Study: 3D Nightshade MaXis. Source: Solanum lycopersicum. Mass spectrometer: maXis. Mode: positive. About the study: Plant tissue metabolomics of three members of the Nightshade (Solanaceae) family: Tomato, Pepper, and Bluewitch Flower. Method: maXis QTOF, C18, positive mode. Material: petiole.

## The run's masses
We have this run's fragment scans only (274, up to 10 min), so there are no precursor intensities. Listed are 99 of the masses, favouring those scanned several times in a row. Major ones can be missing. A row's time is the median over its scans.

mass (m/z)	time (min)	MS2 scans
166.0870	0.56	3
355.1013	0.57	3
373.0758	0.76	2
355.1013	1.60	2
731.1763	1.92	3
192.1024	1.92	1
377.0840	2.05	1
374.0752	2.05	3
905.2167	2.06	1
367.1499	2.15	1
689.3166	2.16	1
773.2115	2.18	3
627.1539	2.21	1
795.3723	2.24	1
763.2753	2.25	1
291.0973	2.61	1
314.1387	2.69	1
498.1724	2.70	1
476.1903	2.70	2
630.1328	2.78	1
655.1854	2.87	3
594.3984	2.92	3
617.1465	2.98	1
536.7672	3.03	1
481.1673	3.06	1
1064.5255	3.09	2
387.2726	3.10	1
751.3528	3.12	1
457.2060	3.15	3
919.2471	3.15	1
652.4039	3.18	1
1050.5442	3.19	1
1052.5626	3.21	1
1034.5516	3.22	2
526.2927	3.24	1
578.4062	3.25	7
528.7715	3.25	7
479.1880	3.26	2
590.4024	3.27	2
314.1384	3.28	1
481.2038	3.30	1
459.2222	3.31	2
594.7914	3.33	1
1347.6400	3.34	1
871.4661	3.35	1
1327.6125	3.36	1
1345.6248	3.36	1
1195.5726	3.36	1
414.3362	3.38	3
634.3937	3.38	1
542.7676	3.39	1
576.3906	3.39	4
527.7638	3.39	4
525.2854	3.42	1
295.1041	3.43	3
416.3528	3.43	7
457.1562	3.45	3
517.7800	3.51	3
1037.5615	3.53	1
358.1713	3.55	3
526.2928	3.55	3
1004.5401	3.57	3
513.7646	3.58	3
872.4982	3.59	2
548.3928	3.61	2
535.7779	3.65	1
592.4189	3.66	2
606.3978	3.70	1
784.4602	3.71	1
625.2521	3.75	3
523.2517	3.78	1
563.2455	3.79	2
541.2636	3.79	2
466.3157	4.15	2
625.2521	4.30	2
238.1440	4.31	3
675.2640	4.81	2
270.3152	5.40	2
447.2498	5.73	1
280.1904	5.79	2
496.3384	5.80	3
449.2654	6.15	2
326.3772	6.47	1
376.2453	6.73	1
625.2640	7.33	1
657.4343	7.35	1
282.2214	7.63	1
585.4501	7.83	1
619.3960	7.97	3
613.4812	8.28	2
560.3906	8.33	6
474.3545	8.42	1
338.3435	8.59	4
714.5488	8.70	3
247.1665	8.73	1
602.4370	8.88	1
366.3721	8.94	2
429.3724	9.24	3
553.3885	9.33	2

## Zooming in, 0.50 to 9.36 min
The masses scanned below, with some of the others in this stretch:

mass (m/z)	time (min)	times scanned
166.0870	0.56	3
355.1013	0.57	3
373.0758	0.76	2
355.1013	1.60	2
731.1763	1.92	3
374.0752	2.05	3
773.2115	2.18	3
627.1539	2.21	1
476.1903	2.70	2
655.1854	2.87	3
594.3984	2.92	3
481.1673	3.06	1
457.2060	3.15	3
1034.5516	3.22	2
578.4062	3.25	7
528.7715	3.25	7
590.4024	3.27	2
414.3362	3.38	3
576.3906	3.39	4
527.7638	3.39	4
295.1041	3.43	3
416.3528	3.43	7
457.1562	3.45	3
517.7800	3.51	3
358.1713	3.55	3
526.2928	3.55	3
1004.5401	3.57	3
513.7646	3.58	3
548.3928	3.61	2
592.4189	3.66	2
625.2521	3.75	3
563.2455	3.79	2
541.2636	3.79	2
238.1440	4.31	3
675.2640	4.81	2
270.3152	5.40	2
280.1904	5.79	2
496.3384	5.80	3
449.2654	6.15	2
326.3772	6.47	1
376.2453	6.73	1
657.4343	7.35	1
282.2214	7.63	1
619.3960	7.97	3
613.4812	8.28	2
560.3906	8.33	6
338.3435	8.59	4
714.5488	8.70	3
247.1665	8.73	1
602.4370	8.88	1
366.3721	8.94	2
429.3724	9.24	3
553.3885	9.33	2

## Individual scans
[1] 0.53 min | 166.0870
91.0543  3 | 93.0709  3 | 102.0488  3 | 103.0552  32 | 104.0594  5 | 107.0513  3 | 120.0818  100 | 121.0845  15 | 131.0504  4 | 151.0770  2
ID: Putatively Phenylalanine (C9H11NO2, [M+H]+): NC(Cc1ccccc1)C(=O)O. Class: Carboxylic acids and derivatives.
Peak assignments: 91.0543 C7H7+ (loss of C2H5NO2); 93.0709 C7H9+ (loss of C2H3NO2); 103.0552 C8H7+ (loss of CH5NO2); 120.0818 C8H10N+ (loss of CH2O2); 131.0504 C9H7O+ (loss of H2O + NH3)

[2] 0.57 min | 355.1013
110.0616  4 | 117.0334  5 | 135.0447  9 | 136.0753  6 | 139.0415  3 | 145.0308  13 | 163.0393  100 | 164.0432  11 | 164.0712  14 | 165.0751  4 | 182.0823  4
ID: [M+H]+ of Chlorogenic Acid (C16H18O9); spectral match. O=C(C=Cc1ccc(O)c(O)c1)OC1CC(O)(C(=O)O)CC(O)C1O The isomer Cryptochlorogenic acid (O=C(C=Cc1ccc(O)c(O)c1)OC1C(O)CC(O)(C(=O)O)CC1O) fits about as well. Belongs to Organic oxygen compounds / Organooxygen compounds.
Peak assignments: 117.0334 C8H5O+; 135.0447 C8H7O2+; 163.0393 C9H7O3+

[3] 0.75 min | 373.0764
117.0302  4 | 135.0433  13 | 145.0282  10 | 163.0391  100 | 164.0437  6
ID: C15H17O11+; most likely C15H16O11 as [M+H]+. No structure assigned.
Peak assignments: 135.0433 C8H7O2+; 145.0282 C9H5O2+; 163.0391 C9H7O3+
Possible structures for C15H16O11 [M+H]+ (probability): 2-O-caffeoylglucaric acid, O=C(C=Cc1ccc(O)c(O)c1)OC(C(=O)O)C(O)C(O)C(O)C(=O)O: 0.48; 2-caffeoylaltraric acid, O=C(O)C(O)C(O)C(O)C(O)(C(=O)O)C(=O)C=Cc1ccc(O)c(O)c1: 0.08; O=C(C=Cc1ccc(O)c(O)c1)OC(=O)C(O)C(O)C(O)C(O)C(=O)O: 0.04; not listed: 0.40

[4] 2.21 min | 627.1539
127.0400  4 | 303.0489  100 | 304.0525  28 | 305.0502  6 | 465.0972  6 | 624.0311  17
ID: The ion is C27H31O17+. Class: Flavonoids.
Peak assignments: 127.0400 C6H7O3+; 303.0489 C15H11O7+; 305.0502 C11H13O10+
Possible structures (probability): Delphinidin 3,5-diglucoside, OCC1OC(Oc2cc3c(OC4OC(CO)C(O)C(O)C4O)cc(O)cc3[o+]c2-c2cc(O)c(O)c(O)c2)C(O)C(O)C1O as [M]+: 0.18; q-Gal-glu, O=c1c(OC2OC(CO)C(O)C(O)C2O)c(-c2ccc(O)c(O)c2)oc2cc(OC3OC(CO)C(O)C(O)C3O)cc(O)c12 as [M+H]+: 0.08; not listed: 0.74

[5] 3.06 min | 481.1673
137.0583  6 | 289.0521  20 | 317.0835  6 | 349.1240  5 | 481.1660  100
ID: C21H30NaO11+; most likely C21H30O11 as [M+Na]+. No structure assigned.
Peak assignments: 137.0583 C6H10NaO2+; 289.0521 C9H14NaO9+; 317.0835 C11H18NaO9+; 349.1240 C16H22NaO7+; 481.1660 C21H30NaO11+ precursor
Possible structures for C21H30O11 [M+Na]+ (probability): 2-Methoxy-4-allylphenyl 6-O-apio-furanosyl-glucopyranoside, C=CCc1ccc(OC2OC(COC3OCC(O)(CO)C3O)C(O)C(O)C2O)c(OC)c1: 0.06; Gein, C=CCc1ccc(OC2OC(COC3OCC(O)C(O)C3O)C(O)C(O)C2O)c(OC)c1: 0.06; Eugenol O-[a-Arabinofuranosyl-(1->6)-b-glucopyranoside], C=CCc1ccc(OC2OC(COC3OC(CO)C(O)C3O)C(O)C(O)C2O)c(OC)c1: 0.04; not listed: 0.84

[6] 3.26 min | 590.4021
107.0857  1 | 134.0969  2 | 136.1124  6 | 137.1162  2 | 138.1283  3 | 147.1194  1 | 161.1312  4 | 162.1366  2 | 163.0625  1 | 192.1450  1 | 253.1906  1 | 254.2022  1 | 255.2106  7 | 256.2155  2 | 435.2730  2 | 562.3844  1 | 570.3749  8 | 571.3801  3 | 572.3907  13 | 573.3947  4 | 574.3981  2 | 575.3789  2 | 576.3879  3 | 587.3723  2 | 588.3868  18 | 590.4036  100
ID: Best formula C34H48FN7O as [M+H]+; not identified further.
Peak assignments: 138.1283 C9H16N+; 147.1194 C8H16FO+; 163.0625 C7H7N4O+; 254.2022 C14H25FN3+; 572.3907 C34H47FN7+ (loss of H2O); 576.3879 C33H47FN7O+ (loss of CH2); 590.4036 C34H49FN7O+ precursor

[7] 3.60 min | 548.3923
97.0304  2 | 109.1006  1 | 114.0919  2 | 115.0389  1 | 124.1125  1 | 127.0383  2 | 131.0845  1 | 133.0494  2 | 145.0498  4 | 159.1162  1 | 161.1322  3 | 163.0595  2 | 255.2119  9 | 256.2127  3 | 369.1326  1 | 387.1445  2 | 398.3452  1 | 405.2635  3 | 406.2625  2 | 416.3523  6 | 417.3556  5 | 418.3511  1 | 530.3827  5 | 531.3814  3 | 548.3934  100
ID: Best ion formula, uncertain: C32H54NO6+. Class: Steroids and steroid derivatives.
Peak assignments: 109.1006 C8H13+; 114.0919 C6H12NO+; 115.0389 C5H7O3+; 124.1125 C8H14N+; 127.0383 C6H7O3+; 131.0845 C10H11+; 133.0494 C5H9O4+; 145.0498 C6H9O4+; 159.1162 C12H15+; 161.1322 C12H17+; 163.0595 C6H11O5+; 255.2119 C19H27+; 398.3452 C27H44NO+; 405.2635 C24H37O5+; 406.2625 C23H36NO5+; 416.3523 C27H46NO2+; 530.3827 C32H52NO5+ (loss of H2O); 548.3934 C32H54NO6+ precursor

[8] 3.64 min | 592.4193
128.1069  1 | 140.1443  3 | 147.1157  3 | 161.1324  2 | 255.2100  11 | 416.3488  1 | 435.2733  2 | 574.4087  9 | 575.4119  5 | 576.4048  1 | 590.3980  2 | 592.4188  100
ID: C34H58NO7+; most likely C34H57NO7 as [M+H]+. No structure assigned. Class: Steroids and steroid derivatives.
Peak assignments: 128.1069 C7H14NO+; 140.1443 C9H18N+; 147.1157 C11H15+; 161.1324 C12H17+; 255.2100 C19H27+; 435.2733 C25H39O6+; 574.4087 C34H56NO6+ (loss of H2O); 592.4188 C34H58NO7+ precursor
Possible structures for C34H57NO7 [M+H]+ (probability): CC1CCC2(OC3CC4C5CCC6CC(OC7OC(CO)C(O)C(O)C7O)CCC6(C)C5CCC4(C)C3C2C)N(C)C1 (in silico): 0.18; not listed: 0.82

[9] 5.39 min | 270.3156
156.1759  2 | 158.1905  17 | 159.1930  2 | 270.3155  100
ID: [M]+ of C18H40N, probably Dimethyldioctylammonium, CCCCCCCC[N+](C)(C)CCCCCCCC. Class: Organonitrogen compounds.
Peak assignments: 156.1759 C10H22N+; 158.1905 C10H24N+; 270.3155 C18H40N+ precursor
Possible structures for C18H40N [M]+ (probability): Dimethyldioctylammonium, CCCCCCCC[N+](C)(C)CCCCCCCC: 0.83; not listed: 0.17

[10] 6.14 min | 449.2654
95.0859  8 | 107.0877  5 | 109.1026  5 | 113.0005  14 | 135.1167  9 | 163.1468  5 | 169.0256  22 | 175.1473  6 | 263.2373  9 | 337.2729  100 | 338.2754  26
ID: Tentatively CCCCCC=CCC=CCCCCCCCC(=O)OCC(O)COP(=O)(O)OC or a related isomer (C22H41O7P, [M+H]+). Class: Glycerophospholipids.
Peak assignments: 95.0859 C7H11+; 109.1026 C8H13+; 113.0005 CH6O4P+; 135.1167 C10H15+; 169.0256 C4H10O5P+; 175.1473 C13H19+; 263.2373 C18H31O+; 337.2729 C21H37O3+

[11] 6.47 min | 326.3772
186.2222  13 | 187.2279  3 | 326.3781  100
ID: Didecyl-dimethylammonium, CCCCCCCCCC[N+](C)(C)CCCCCCCCCC or a close isomer (C22H48N, [M]+). Class: Organonitrogen compounds.
Peak assignments: 186.2222 C12H28N+; 326.3781 C22H48N+ precursor

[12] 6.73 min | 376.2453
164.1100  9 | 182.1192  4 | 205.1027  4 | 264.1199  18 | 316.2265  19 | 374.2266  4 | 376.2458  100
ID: Best ion formula, uncertain: C20H35NNaO4+.
Peak assignments: 182.1192 C10H16NO2+; 264.1199 C12H19NNaO4+; 316.2265 C18H31NNaO2+ (loss of C2H4O2); 376.2458 C20H35NNaO4+ precursor

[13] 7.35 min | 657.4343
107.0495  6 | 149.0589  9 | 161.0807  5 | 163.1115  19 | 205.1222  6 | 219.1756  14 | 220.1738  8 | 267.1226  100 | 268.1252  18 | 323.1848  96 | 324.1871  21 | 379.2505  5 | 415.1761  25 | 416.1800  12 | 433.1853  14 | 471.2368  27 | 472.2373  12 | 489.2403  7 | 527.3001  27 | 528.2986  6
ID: [M+H]+ of C39H60O8; best candidate, uncertain: CC(C)(C)c1cc(CCC(=O)OCC(CO)(CO)COC(=O)CCc2cc(C(C)(C)C)c(O)c(C(C)(C)C)c2)cc(C(C)(C)C)c1O. Class: Benzene and substituted derivatives. This scan alone may not settle the call.
Peak assignments: 107.0495 C7H7O+; 149.0589 C9H9O2+; 161.0807 C7H13O4+; 163.1115 C11H15O+; 205.1222 C13H17O2+; 219.1756 C15H23O+; 267.1226 C14H19O5+; 323.1848 C18H27O5+; 379.2505 C22H35O5+; 415.1761 C23H27O7+; 433.1853 C23H29O8+; 471.2368 C27H35O7+; 527.3001 C31H43O7+
Possible structures for C39H60O8 [M+H]+ (probability): CC(C)(C)c1cc(CCC(=O)OCC(CO)(CO)COC(=O)CCc2cc(C(C)(C)C)c(O)c(C(C)(C)C)c2)cc(C(C)(C)C)c1O: 0.59; CC(C)(C)c1cc(CCC(=O)OCC(C)(COC(=O)CCc2cc(C(C)(C)C)c(O)c(C(C)(C)C)c2)C(O)O)cc(C(C)(C)C)c1O: 0.05; not listed: 0.36

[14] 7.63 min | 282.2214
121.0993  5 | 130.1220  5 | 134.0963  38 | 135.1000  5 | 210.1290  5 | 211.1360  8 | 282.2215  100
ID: [M+H]+ of C20H27N; best candidate, uncertain: N-phenyl-4-(2,4,4-trimethylpentan-2-yl)aniline, CC(C)(C)CC(C)(C)c1ccc(Nc2ccccc2)cc1. Class: Benzene and substituted derivatives.
Peak assignments: 134.0963 C9H12N+; 210.1290 C15H16N+ (loss of C5H12); 282.2215 C20H28N+ precursor
Possible structures for C20H27N [M+H]+ (probability): N-phenyl-4-(2,4,4-trimethylpentan-2-yl)aniline, CC(C)(C)CC(C)(C)c1ccc(Nc2ccccc2)cc1: 0.56; DBDPA, CC(C)(C)c1ccc(Nc2ccc(C(C)(C)C)cc2)cc1: 0.10; 4-(2-methylheptan-2-yl)-N-phenylaniline, CCCCCC(C)(C)c1ccc(Nc2ccccc2)cc1: 0.06; not listed: 0.28

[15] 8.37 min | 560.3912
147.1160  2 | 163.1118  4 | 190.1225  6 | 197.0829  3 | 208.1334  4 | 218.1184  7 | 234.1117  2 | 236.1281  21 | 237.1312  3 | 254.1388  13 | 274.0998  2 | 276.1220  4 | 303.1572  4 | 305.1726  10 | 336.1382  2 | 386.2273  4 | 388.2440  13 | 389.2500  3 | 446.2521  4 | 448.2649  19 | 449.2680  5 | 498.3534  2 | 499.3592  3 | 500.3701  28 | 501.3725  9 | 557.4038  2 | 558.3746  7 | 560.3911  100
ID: C31H55NNaO6+; most likely C31H55NO6 as [M+Na]+. No structure assigned.
Peak assignments: 163.1118 C11H15O+; 197.0829 C10H13O4+; 218.1184 C13H16NO2+; 386.2273 C21H33NNaO4+; 388.2440 C21H35NNaO4+; 446.2521 C23H37NNaO6+; 448.2649 C23H39NNaO6+; 498.3534 C29H49NNaO4+ (loss of C2H6O2); 500.3701 C29H51NNaO4+ (loss of C2H4O2); 560.3911 C31H55NNaO6+ precursor

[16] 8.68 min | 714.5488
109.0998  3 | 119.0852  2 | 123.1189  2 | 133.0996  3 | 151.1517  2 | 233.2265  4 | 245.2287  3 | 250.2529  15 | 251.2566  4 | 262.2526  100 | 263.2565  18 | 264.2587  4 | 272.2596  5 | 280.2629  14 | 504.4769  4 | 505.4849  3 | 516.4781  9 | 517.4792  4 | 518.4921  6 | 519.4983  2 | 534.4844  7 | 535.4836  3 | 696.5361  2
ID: Tentatively the lipid HexCer 34:2;O3 (C40H75NO9, [M+H]+).
Peak assignments: 233.2265 C17H29+; 250.2529 C17H32N+; 262.2526 C18H32N+; 272.2596 C16H34NO2+; 280.2629 C18H34NO+; 516.4781 C34H62NO2+; 518.4921 C34H64NO2+; 534.4844 C34H64NO3+

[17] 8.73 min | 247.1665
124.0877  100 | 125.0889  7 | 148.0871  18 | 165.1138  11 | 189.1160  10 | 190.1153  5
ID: Best ion formula, uncertain: C12H19N6+.
Peak assignments: 124.0877 C6H10N3+; 148.0871 C8H10N3+ (loss of C4H9N3); 165.1138 C8H13N4+ (loss of C4H6N2)

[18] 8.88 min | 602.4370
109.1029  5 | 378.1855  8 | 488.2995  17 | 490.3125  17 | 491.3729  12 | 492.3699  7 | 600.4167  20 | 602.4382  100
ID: Best ion formula, uncertain: C34H61NNaO6+. This scan alone may not settle the call.
Peak assignments: 109.1029 C8H13+; 488.2995 C26H43NNaO6+; 490.3125 C26H45NNaO6+; 602.4382 C34H61NNaO6+ precursor

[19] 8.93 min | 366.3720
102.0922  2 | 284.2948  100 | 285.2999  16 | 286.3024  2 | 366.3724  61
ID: Likely N-cyclohexyloctadecanamide, CCCCCCCCCCCCCCCCCC(=O)NC1CCCCC1 or a close isomer (C24H47NO, [M+H]+). Class: Fatty Acyls.
Peak assignments: 284.2948 C18H38NO+ (loss of C6H10); 366.3724 C24H48NO+ precursor

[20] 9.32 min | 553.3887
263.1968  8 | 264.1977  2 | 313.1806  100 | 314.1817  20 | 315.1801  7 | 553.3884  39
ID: C30H58NaO5S+; most likely C30H58O5S as [M+Na]+. No structure assigned.
Peak assignments: 263.1968 C15H28NaO2+; 313.1806 C15H30NaO3S+; 553.3884 C30H58NaO5S+ precursor
Possible structures for C30H58O5S [M+Na]+ (probability): Didodecyl 3,3'-sulphinylbispropionate, CCCCCCCCCCCCOC(=O)CC[S+]([O-])CCC(=O)OCCCCCCCCCCCC: 0.37; not listed: 0.63

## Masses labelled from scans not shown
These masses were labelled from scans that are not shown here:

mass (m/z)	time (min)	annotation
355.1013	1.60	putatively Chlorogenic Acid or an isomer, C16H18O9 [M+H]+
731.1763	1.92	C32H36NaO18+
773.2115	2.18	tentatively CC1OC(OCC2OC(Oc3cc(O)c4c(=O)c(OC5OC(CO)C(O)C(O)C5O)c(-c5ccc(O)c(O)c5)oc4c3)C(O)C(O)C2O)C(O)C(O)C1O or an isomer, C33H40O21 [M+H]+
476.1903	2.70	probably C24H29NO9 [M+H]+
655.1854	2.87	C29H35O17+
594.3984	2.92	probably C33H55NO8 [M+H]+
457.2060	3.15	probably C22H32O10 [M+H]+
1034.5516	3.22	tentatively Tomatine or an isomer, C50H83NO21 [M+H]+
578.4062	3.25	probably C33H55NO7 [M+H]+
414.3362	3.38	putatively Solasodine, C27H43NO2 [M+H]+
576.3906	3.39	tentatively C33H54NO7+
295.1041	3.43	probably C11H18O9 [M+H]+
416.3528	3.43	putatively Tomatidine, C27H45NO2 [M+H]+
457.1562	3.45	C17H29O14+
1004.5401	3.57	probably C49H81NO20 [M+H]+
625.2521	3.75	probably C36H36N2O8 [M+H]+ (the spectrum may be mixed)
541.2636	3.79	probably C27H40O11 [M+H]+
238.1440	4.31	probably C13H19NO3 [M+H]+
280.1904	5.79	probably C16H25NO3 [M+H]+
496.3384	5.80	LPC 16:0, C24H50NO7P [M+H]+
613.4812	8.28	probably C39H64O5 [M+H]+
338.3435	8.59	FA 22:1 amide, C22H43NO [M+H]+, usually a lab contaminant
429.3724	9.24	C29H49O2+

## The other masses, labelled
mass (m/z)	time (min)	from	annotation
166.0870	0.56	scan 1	putatively Phenylalanine, C9H11NO2 [M+H]+
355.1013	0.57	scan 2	putatively Chlorogenic Acid or an isomer, C16H18O9 [M+H]+
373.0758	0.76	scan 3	probably C15H16O11 [M+H]+
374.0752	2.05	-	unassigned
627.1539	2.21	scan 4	C27H31O17+
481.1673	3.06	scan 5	probably C21H30O11 [M+Na]+
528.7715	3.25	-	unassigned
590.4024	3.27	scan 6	probably C34H48FN7O [M+H]+
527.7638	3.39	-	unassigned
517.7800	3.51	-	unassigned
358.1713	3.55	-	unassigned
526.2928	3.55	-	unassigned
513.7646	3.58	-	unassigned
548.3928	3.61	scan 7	tentatively C32H54NO6+
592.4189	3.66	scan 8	probably C34H57NO7 [M+H]+
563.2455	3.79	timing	probably [M+Na]+ of the molecule that gives 541.2636 (C27H40O11)
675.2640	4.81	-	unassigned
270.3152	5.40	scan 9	likely Dimethyldioctylammonium, C18H40N [M]+, usually a lab contaminant
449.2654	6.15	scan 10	tentatively CCCCCC=CCC=CCCCCCCCC(=O)OCC(O)COP(=O)(O)OC or an isomer, C22H41O7P [M+H]+
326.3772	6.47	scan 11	Didecyl-dimethylammonium or an isomer, C22H48N [M]+, usually a lab contaminant
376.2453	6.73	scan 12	tentatively C20H35NNaO4+
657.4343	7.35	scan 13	tentatively CC(C)(C)c1cc(CCC(=O)OCC(CO)(CO)COC(=O)CCc2cc(C(C)(C)C)c(O)c(C(C)(C)C)c2)cc(C(C)(C)C)c1O, C39H60O8 [M+H]+, usually a lab contaminant
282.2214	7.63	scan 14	tentatively N-phenyl-4-(2,4,4-trimethylpentan-2-yl)aniline, C20H27N [M+H]+, usually a lab contaminant
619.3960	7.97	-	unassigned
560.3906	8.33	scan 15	probably C31H55NO6 [M+Na]+
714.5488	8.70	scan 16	tentatively HexCer 34:2;O3, C40H75NO9 [M+H]+
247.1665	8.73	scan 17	tentatively C12H19N6+
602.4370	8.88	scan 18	tentatively C34H61NNaO6+
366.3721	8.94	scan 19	likely N-cyclohexyloctadecanamide or an isomer, C24H47NO [M+H]+, usually a lab contaminant
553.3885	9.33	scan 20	probably C30H58O5S [M+Na]+

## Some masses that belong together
- At 3.79 min, 2 masses probably come from one molecule, C27H40O11: 541.2636 [M+H]+ and 563.2455 [M+Na]+.